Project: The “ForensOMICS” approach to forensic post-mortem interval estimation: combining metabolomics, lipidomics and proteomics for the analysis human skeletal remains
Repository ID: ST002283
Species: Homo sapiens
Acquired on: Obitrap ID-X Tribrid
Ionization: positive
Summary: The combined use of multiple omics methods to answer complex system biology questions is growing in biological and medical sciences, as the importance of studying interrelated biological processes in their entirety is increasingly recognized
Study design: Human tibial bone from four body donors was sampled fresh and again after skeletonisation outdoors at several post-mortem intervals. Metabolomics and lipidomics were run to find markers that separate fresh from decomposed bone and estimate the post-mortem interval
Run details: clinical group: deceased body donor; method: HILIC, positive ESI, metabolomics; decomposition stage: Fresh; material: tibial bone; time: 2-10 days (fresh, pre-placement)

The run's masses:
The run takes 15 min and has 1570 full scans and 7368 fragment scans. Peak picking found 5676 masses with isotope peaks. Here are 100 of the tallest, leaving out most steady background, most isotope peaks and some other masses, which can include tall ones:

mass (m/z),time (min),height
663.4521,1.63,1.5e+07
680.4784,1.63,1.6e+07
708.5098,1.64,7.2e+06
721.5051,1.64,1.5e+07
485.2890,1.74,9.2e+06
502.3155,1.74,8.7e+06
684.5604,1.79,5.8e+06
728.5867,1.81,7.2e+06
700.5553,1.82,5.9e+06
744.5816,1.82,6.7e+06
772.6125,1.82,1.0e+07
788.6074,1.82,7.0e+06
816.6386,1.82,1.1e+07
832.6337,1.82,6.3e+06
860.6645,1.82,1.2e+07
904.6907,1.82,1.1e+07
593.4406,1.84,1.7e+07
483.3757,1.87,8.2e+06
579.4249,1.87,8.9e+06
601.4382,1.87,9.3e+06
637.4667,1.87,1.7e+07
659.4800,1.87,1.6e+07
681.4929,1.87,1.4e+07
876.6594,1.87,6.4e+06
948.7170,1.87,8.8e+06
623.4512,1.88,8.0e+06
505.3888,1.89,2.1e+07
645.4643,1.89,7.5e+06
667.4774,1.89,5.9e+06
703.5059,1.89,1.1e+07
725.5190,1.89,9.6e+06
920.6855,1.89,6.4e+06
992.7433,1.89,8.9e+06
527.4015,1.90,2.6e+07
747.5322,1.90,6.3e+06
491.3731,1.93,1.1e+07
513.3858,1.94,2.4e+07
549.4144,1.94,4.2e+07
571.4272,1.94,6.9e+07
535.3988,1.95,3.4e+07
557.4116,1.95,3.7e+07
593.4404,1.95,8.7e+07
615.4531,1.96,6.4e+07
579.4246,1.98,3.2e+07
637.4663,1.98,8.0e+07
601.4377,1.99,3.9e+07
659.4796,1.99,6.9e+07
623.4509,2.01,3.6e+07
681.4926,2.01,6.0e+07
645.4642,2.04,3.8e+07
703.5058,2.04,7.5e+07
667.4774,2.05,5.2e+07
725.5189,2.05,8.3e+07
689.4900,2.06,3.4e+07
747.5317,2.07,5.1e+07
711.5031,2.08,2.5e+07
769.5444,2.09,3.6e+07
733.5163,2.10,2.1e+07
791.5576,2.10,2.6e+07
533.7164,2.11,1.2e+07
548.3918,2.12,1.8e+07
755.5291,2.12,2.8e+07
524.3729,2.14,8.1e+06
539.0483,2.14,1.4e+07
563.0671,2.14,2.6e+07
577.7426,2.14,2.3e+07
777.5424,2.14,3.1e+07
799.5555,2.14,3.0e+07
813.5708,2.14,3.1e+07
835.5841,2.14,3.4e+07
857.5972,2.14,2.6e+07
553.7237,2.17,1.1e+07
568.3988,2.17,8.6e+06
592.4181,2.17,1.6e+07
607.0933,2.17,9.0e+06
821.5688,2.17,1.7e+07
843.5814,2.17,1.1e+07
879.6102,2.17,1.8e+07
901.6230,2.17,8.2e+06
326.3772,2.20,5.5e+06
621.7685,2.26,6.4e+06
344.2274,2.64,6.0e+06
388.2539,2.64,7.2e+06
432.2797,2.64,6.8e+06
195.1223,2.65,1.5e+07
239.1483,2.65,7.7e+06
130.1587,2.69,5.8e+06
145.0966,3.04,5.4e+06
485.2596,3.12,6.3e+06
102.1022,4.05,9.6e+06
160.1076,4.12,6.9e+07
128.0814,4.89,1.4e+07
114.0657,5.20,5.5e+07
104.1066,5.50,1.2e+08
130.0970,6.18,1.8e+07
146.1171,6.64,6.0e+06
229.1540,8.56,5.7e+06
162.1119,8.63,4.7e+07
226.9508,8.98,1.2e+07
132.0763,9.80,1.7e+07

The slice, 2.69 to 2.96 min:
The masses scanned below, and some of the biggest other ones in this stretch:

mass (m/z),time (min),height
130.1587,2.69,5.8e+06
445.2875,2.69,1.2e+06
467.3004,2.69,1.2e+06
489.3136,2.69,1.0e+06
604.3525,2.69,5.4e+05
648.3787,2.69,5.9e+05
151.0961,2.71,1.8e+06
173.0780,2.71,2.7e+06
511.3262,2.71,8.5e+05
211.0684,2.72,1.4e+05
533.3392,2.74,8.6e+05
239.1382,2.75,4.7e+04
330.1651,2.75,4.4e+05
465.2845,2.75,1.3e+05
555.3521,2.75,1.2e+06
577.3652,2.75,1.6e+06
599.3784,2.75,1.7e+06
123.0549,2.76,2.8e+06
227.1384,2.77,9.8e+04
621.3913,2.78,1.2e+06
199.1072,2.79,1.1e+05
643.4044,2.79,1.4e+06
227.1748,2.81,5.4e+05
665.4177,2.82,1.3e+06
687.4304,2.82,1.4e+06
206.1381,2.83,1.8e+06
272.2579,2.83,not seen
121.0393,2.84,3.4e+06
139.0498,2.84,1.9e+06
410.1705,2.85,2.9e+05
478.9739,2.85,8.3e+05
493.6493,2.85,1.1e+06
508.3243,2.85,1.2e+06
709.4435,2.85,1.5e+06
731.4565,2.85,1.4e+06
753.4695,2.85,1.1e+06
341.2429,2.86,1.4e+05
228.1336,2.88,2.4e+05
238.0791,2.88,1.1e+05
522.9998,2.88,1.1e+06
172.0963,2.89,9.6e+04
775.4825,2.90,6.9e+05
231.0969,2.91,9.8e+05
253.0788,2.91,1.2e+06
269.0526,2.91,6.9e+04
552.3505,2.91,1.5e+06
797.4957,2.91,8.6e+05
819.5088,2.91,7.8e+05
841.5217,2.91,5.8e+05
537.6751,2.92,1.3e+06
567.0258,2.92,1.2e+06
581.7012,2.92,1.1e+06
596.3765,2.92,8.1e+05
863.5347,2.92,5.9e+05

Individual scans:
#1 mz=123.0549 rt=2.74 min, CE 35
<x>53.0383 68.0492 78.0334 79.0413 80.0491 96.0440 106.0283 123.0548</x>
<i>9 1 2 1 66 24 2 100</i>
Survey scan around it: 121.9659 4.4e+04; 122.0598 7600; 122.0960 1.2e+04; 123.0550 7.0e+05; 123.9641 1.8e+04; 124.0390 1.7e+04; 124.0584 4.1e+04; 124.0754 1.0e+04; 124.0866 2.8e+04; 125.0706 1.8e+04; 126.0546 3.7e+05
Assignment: Neutral formula C6H6N2O ([M+H]+); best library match Nicotinamide, SMILES NC(=O)c1cccnc1. Class: Pyridines and derivatives.
Fragment ions:
123.0548 = C6H7N2O+ precursor
106.0283 = C6H4NO+ (loss of NH3)
96.0440 = C5H6NO+ (loss of HCN)
80.0491 = C5H6N+ (loss of HNCO)
78.0334 = C5H4N+ (loss of CH3NO)
68.0492 = C4H6N+ (loss of C2HNO)
53.0383 = C4H5+ (loss of C2H2N2O)

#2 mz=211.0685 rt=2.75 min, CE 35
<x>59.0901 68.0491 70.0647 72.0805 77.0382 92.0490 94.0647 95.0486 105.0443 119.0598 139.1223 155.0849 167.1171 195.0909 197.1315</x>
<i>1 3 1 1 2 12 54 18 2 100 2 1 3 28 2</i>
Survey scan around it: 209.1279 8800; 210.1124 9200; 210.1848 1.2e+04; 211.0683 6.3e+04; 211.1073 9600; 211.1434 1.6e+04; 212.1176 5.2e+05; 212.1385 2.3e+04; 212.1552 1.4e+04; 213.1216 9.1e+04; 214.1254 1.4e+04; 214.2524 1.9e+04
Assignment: Candidate ion formulas, none certain: C7H12N2NaO4+, score 0.26. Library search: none.

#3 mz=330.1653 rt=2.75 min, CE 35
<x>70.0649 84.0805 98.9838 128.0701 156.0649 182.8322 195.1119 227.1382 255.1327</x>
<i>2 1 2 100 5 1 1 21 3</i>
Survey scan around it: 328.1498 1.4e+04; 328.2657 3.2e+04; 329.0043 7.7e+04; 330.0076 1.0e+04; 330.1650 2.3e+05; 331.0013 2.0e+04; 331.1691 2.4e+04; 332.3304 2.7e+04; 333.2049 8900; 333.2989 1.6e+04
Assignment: Ion C14H24N3O6+, likely [M+H]+ of C14H23N3O6; structure open.
Fragment ions:
227.1382 = C11H19N2O3+
156.0649 = C7H10NO3+
128.0701 = C6H10NO2+

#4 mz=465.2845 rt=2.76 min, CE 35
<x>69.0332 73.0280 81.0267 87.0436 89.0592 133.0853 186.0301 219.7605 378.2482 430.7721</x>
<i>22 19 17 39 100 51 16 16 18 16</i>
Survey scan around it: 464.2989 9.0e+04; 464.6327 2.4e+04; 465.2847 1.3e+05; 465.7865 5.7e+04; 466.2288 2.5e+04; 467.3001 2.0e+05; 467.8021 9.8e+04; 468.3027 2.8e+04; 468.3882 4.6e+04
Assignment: No formula scored well. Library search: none.

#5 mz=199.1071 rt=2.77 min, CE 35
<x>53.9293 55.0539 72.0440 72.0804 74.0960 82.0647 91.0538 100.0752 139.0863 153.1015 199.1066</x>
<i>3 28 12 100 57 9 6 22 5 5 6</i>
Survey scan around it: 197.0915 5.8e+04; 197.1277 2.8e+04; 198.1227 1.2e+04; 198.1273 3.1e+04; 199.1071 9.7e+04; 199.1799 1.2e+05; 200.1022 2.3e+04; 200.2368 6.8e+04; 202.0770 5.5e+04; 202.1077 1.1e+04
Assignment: Ion formula C9H15N2O3+; adduct and structure open.
Fragment ions:
199.1066 = C9H15N2O3+ precursor
153.1015 = C8H13N2O+ (loss of CH2O2)
139.0863 = C7H11N2O+ (loss of C2H4O2)
100.0752 = C5H10NO+ (loss of C4H5NO2)
91.0538 = C7H7+
82.0647 = C5H8N+
74.0960 = C4H12N+
72.0804 = C4H10N+
72.0440 = C3H6NO+
55.0539 = C4H7+

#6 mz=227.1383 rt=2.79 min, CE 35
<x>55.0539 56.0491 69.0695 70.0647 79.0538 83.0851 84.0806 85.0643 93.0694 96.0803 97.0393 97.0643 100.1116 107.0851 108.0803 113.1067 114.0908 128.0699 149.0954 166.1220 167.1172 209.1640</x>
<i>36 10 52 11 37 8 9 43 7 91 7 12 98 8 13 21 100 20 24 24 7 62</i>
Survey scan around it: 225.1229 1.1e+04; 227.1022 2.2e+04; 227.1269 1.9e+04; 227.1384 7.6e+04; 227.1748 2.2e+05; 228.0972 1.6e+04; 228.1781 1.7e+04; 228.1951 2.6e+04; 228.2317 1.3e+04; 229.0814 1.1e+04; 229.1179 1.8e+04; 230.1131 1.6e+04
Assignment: Appears at about the same time as scan 3, whose fragments include this mass, so it may be a piece broken off in the ion source. From this scan alone: Ion C11H19N2O3+, likely [M+H]+ of C11H18N2O3; structure open.
Fragment ions:
167.1172 = C9H15N2O+ (loss of C2H4O2)
166.1220 = C10H16NO+ (loss of CH3NO2)
149.0954 = C10H13O+ (loss of CH6N2O2)
128.0699 = C6H10NO2+ (loss of C5H9NO)
114.0908 = C6H12NO+
113.1067 = C6H13N2+
108.0803 = C7H10N+
107.0851 = C8H11+
100.1116 = C6H14N+
97.0643 = C6H9O+
97.0393 = C4H5N2O+
96.0803 = C6H10N+
93.0694 = C7H9+
85.0643 = C5H9O+
84.0806 = C5H10N+
83.0851 = C6H11+
79.0538 = C6H7+
70.0647 = C4H8N+
69.0695 = C5H9+
56.0491 = C3H6N+
55.0539 = C4H7+

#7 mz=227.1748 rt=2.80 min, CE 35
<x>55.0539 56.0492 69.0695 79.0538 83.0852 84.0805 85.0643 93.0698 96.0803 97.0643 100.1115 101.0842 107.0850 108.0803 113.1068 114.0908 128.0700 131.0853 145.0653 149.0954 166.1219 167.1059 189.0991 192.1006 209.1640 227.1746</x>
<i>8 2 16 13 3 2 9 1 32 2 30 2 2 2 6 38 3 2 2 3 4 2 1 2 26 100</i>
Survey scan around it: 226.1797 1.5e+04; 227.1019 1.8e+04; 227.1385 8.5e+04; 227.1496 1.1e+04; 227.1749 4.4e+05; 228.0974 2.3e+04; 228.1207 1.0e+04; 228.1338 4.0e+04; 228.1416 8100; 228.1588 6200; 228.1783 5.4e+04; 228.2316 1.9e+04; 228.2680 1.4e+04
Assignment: Ion formula C12H23N2O2+; adduct and structure open.
Fragment ions:
227.1746 = C12H23N2O2+ precursor
209.1640 = C12H21N2O+ (loss of H2O)
167.1059 = C10H15O2+ (loss of C2H8N2)
166.1219 = C10H16NO+ (loss of C2H7NO)
149.0954 = C10H13O+
131.0853 = C10H11+
128.0700 = C6H10NO2+ (loss of C6H13N)
114.0908 = C6H12NO+
113.1068 = C6H13N2+
108.0803 = C7H10N+
107.0850 = C8H11+
100.1115 = C6H14N+
97.0643 = C6H9O+
96.0803 = C6H10N+
85.0643 = C5H9O+
84.0805 = C5H10N+
83.0852 = C6H11+
79.0538 = C6H7+
69.0695 = C5H9+
56.0492 = C3H6N+
55.0539 = C4H7+

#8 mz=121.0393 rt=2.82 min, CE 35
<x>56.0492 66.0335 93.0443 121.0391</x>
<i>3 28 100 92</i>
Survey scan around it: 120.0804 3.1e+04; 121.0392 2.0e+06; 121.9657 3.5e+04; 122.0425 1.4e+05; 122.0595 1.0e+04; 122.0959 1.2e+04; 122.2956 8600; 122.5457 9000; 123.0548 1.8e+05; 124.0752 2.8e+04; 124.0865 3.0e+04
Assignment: Ion formula C6H5N2O+; adduct and structure open.
Fragment ions:
121.0391 = C6H5N2O+ precursor
93.0443 = C5H5N2+ (loss of CO)
66.0335 = C4H4N+ (loss of C2HNO)

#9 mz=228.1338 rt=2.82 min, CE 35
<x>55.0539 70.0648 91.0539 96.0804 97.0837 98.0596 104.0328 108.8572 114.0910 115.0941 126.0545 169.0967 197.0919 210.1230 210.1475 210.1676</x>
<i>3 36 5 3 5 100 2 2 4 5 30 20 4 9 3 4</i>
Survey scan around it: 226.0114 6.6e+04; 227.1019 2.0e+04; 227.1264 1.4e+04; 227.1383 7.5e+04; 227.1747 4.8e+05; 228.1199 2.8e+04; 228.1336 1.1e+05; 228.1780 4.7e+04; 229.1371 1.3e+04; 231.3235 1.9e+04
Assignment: Ion C10H18N3O3+, likely [M+H]+ of C10H17N3O3; structure open. Class: Carboxylic acids and derivatives.
Structure candidates for C10H17N3O3 [M+H]+, most likely first:
20% CNC(=O)C(C)NC(=O)C1CCCN1C=O (in silico)
80% none of these
Fragment ions:
210.1230 = C10H16N3O2+ (loss of H2O)
197.0919 = C9H13N2O3+ (loss of CH5N)
169.0967 = C8H13N2O2+ (loss of C2H5NO)
126.0545 = C6H8NO2+
98.0596 = C5H8NO+
91.0539 = C7H7+
70.0648 = C4H8N+

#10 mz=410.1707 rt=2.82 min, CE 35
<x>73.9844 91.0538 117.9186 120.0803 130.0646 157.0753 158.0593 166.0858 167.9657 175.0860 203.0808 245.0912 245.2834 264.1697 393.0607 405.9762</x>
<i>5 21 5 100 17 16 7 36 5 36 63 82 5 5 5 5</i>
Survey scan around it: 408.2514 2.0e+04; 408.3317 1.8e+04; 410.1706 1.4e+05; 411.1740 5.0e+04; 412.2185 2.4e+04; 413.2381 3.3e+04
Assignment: Ion C22H24N3O5+, likely [M+H]+ of C22H23N3O5; structure open. Class: Carboxylic acids and derivatives.
Structure candidates for C22H23N3O5 [M+H]+, most likely first:
17% O=C(CC1NC(=O)C(Cc2ccccc2)NC1=O)NC(Cc1ccccc1)C(=O)O (in silico)
83% none of these
Fragment ions:
245.0912 = C13H13N2O3+
203.0808 = C11H11N2O2+
175.0860 = C10H11N2O+
166.0858 = C9H12NO2+
158.0593 = C10H8NO+
157.0753 = C10H9N2+
130.0646 = C9H8N+
120.0803 = C8H10N+
91.0538 = C7H7+

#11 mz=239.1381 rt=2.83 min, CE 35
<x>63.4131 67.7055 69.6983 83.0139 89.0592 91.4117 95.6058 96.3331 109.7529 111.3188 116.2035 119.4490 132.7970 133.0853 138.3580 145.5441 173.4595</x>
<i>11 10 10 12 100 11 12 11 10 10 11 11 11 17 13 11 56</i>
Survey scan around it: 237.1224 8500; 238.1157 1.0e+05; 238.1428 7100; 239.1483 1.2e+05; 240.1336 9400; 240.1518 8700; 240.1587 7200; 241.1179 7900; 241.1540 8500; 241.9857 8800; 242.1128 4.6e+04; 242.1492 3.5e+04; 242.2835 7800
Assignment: Ion formula C12H19N2O3+; adduct and structure open. This scan alone may not settle the call. Much of the strong signal is not assigned to this ion. The spectrum may be mixed.

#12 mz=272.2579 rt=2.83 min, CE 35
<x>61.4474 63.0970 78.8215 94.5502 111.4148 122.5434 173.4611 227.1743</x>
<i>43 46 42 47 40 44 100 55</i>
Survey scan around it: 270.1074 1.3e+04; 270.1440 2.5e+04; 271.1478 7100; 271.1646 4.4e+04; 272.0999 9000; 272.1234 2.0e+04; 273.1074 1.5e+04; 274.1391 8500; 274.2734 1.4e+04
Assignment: Ion formula C16H34NO2+; adduct and structure open. This scan alone may not settle the call. Much of the strong signal is not assigned to this ion.

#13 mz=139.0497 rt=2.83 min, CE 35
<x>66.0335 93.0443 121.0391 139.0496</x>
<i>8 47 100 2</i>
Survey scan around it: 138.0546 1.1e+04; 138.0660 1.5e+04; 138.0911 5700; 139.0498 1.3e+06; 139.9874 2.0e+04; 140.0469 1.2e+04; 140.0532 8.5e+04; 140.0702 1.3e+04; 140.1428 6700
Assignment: [M+H]+ of C6H6N2O2; probably Urocanic acid, O=C(O)C=Cc1cnc[nH]1 or a near isomer. Class: Azoles.
Structure candidates for C6H6N2O2 [M+H]+, most likely first:
20% Urocanic acid, O=C(O)C=Cc1cnc[nH]1
80% none of these
Fragment ions:
139.0496 = C6H7N2O2+ precursor
121.0391 = C6H5N2O+ (loss of H2O)
93.0443 = C5H5N2+ (loss of CH2O2)
66.0335 = C4H4N+ (loss of C2H3NO2)

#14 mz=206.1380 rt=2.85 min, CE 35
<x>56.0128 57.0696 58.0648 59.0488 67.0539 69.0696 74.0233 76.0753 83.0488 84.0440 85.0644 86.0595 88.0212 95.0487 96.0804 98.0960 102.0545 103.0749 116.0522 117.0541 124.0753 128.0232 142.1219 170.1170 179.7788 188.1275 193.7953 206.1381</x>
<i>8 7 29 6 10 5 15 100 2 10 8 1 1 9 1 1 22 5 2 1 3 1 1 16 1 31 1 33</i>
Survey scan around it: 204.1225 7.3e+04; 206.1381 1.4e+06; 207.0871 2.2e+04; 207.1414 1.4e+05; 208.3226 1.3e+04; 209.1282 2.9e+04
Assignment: Neutral formula C9H19NO4 ([M+H]+); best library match Dexpanthenol, SMILES CC(C)(CO)C(O)C(=O)NCCCO. Class: Fatty Acyls.
Fragment ions:
206.1381 = C9H20NO4+ precursor
188.1275 = C9H18NO3+ (loss of H2O)
170.1170 = C9H16NO2+ (loss of 2 H2O)
124.0753 = C7H10NO+
103.0749 = C5H11O2+ (piece *C(O)C(C)(C)CO)
102.0545 = C4H8NO2+ (piece *C(=O)NCCCO)
95.0487 = C6H7O+
85.0644 = C5H9O+
84.0440 = C4H6NO+
76.0753 = C3H10NO+
74.0233 = C2H4NO2+
69.0696 = C5H9+
67.0539 = C5H7+
59.0488 = C3H7O+
58.0648 = C3H8N+
57.0696 = C4H9+
56.0128 = C2H2NO+

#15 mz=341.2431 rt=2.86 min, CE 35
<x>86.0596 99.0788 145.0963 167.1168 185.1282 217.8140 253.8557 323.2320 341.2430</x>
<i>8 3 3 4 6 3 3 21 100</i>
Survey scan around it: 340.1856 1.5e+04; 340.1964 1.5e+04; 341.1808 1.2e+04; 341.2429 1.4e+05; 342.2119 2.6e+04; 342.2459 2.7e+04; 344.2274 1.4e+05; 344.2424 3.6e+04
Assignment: Ion formula probably C18H33N2O4+. Another ion of the same compound would help confirm this.
Fragment ions:
341.2430 = C18H33N2O4+ precursor
323.2320 = C18H31N2O3+ (loss of H2O)
185.1282 = C9H17N2O2+
167.1168 = C9H15N2O+
145.0963 = C6H13N2O2+
86.0596 = C4H8NO+

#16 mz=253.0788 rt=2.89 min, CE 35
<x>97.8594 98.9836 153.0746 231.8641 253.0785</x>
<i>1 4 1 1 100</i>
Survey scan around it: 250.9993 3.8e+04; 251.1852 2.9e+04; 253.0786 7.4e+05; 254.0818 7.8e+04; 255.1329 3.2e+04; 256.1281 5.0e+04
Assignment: Ion C9H14N2NaO5+, likely [M+Na]+ of C9H14N2O5; structure open. Class: Carboxylic acids and derivatives. Another ion of the same compound would help confirm this.
Fragment ions:
253.0785 = C9H14N2NaO5+ precursor
153.0746 = C5H13O5+

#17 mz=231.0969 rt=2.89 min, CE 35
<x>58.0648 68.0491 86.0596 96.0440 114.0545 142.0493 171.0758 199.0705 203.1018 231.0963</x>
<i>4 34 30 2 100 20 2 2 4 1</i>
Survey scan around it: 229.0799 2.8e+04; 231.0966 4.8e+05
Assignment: Appears at about the same time as scan 16, and together they fit one molecule, C9H14N2O5, as [M+Na]+ there and [M+H]+ here. That would make the ion C9H15N2O5+.
Structure candidates for C9H14N2O5 [M+H]+, most likely first:
15% COC(=O)CNC(=O)C1CC(O)CN1C=O (in silico)
3% CC(NC(=O)C1CC(O)CN1C=O)C(=O)O (in silico)
82% none of these
Fragment ions:
231.0963 = C9H15N2O5+ precursor
142.0493 = C6H8NO3+ (loss of C3H7NO2)
114.0545 = C5H8NO2+
86.0596 = C4H8NO+
68.0491 = C4H6N+

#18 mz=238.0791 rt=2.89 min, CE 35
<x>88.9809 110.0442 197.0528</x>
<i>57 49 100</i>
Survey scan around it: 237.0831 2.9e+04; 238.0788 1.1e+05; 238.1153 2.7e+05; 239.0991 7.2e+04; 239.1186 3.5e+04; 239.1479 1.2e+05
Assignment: Ion formula probably C8H13N3NaO4+. Another ion of the same compound would help confirm this. The spectrum may be mixed.
Fragment ions:
197.0528 = C6H10N2NaO4+ (loss of C2H3N)
110.0442 = C2H8NO4+

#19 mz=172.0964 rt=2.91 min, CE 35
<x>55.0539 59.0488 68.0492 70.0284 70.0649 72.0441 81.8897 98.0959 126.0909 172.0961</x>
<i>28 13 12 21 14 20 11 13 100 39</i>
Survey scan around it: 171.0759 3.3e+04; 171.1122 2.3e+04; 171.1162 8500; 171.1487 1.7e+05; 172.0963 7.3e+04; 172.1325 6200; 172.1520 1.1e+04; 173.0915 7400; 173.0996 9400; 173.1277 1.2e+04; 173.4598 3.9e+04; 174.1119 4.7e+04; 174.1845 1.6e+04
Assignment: Ion formula C8H14NO3+; adduct and structure open.
Fragment ions:
172.0961 = C8H14NO3+ precursor
126.0909 = C7H12NO+ (loss of CH2O2)
98.0959 = C6H12N+ (loss of C2H2O3)
72.0441 = C3H6NO+
70.0649 = C4H8N+
70.0284 = C3H4NO+
68.0492 = C4H6N+
59.0488 = C3H7O+
55.0539 = C4H7+

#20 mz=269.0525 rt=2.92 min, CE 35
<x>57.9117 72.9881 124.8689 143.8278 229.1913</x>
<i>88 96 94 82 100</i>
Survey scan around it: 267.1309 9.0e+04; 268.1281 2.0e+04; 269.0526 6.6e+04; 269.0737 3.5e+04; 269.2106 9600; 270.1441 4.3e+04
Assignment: Comes out with scan 16, and together they fit one molecule, C9H14N2O5, as [M+Na]+ there and [M+K]+ here. The ion is then C9H14KN2O5+.

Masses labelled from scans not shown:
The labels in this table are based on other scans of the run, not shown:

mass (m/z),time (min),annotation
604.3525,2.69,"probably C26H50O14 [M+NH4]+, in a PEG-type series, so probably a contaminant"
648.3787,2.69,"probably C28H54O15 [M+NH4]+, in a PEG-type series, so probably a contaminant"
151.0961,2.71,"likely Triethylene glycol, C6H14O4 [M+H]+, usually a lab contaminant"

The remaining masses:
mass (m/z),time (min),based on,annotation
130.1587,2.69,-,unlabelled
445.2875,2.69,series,"likely an ethoxylated polymer, in a series with steps of C2H4O"
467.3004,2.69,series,"likely an ethoxylated polymer, in a series with steps of C2H4O"
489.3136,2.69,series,"likely an ethoxylated polymer, in a series with steps of C2H4O"
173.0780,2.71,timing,"probably [M+Na]+ of the molecule that gives 151.0961 (likely Triethylene glycol), usually a lab contaminant"
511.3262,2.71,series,"likely an ethoxylated polymer, in a series with steps of C2H4O"
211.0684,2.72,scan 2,unlabelled
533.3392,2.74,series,"likely an ethoxylated polymer, in a series with steps of C2H4O"
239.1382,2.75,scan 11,probably C12H19N2O3+ (the spectrum may be mixed)
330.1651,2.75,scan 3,probably C14H23N3O6 [M+H]+
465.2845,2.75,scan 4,unlabelled
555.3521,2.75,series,"likely an ethoxylated polymer, in a series with steps of C2H4O"
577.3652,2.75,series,"likely an ethoxylated polymer, in a series with steps of C2H4O"
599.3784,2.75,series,"likely an ethoxylated polymer, in a series with steps of C2H4O"
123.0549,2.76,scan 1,"putatively Nicotinamide, C6H6N2O [M+H]+"
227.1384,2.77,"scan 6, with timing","C11H19N2O3+, probably an in-source fragment of the molecule that gives 330.1651 (C14H23N3O6)"
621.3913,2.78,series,"likely an ethoxylated polymer, in a series with steps of C2H4O"
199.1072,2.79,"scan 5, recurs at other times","C9H15N2O3+ (perhaps background, or a peak's tail)"
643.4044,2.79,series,"likely an ethoxylated polymer, in a series with steps of C2H4O"
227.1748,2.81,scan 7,C12H23N2O2+
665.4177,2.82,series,"likely an ethoxylated polymer, in a series with steps of C2H4O"
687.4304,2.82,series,"likely an ethoxylated polymer, in a series with steps of C2H4O"
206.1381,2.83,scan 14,"putatively Dexpanthenol, C9H19NO4 [M+H]+"
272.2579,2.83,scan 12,"probably C16H34NO2+ (the spectrum may be mixed) (not in the survey scan, so doubtful)"
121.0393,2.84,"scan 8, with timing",probably [M+H-H2O]+ of the molecule that gives 139.0498 (likely Urocanic acid or an isomer)
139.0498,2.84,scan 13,"likely Urocanic acid or an isomer, C6H6N2O2 [M+H]+"
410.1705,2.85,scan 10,probably C22H23N3O5 [M+H]+
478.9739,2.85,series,"likely an ethoxylated polymer, in a series with steps of C2H4O"
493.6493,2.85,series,"likely an ethoxylated polymer, in a series with steps of C2H4O"
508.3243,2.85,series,"likely an ethoxylated polymer, in a series with steps of C2H4O"
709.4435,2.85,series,"likely an ethoxylated polymer, in a series with steps of C2H4O"
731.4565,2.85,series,"likely an ethoxylated polymer, in a series with steps of C2H4O"
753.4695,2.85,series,"likely an ethoxylated polymer, in a series with steps of C2H4O"
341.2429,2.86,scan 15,tentatively C18H33N2O4+
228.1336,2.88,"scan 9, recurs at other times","probably C10H17N3O3 [M+H]+ (perhaps background, or a peak's tail)"
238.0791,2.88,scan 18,tentatively C8H13N3NaO4+ (the spectrum may be mixed)
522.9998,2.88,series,"likely an ethoxylated polymer, in a series with steps of C2H4O"
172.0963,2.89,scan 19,C8H14NO3+
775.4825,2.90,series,"likely an ethoxylated polymer, in a series with steps of C2H4O"
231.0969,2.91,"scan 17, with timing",probably [M+H]+ of the molecule that gives 253.0788 (C9H14N2O5)
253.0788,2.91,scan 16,probably C9H14N2O5 [M+Na]+
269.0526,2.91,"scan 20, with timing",probably [M+K]+ of the molecule that gives 253.0788 (C9H14N2O5)
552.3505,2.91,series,"likely an ethoxylated polymer, in a series with steps of C2H4O"
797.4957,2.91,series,"likely an ethoxylated polymer, in a series with steps of C2H4O"
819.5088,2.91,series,"likely an ethoxylated polymer, in a series with steps of C2H4O"
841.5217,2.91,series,"likely an ethoxylated polymer, in a series with steps of C2H4O"
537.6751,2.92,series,"likely an ethoxylated polymer, in a series with steps of C2H4O"
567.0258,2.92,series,"likely an ethoxylated polymer, in a series with steps of C2H4O"
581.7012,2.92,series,"likely an ethoxylated polymer, in a series with steps of C2H4O"
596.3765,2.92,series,"likely an ethoxylated polymer, in a series with steps of C2H4O"
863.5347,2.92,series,"likely an ethoxylated polymer, in a series with steps of C2H4O"

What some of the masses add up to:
- At 2.71 min, 2 masses probably come from one molecule, likely Triethylene glycol (C6H14O4), usually a lab contaminant: 151.0961 [M+H]+ and 173.0780 [M+Na]+.
- At 2.75 min, 2 masses probably come from one molecule, C14H23N3O6: 330.1651 [M+H]+ and 227.1384 fragment.
- At 2.84 min, 2 masses probably come from one molecule, likely Urocanic acid or an isomer (C6H6N2O2): 139.0498 [M+H]+ and 121.0393 [M+H-H2O]+.
- At 2.91 min, 3 masses probably come from one molecule, C9H14N2O5: 253.0788 [M+Na]+, 231.0969 [M+H]+ and 269.0526 [M+K]+.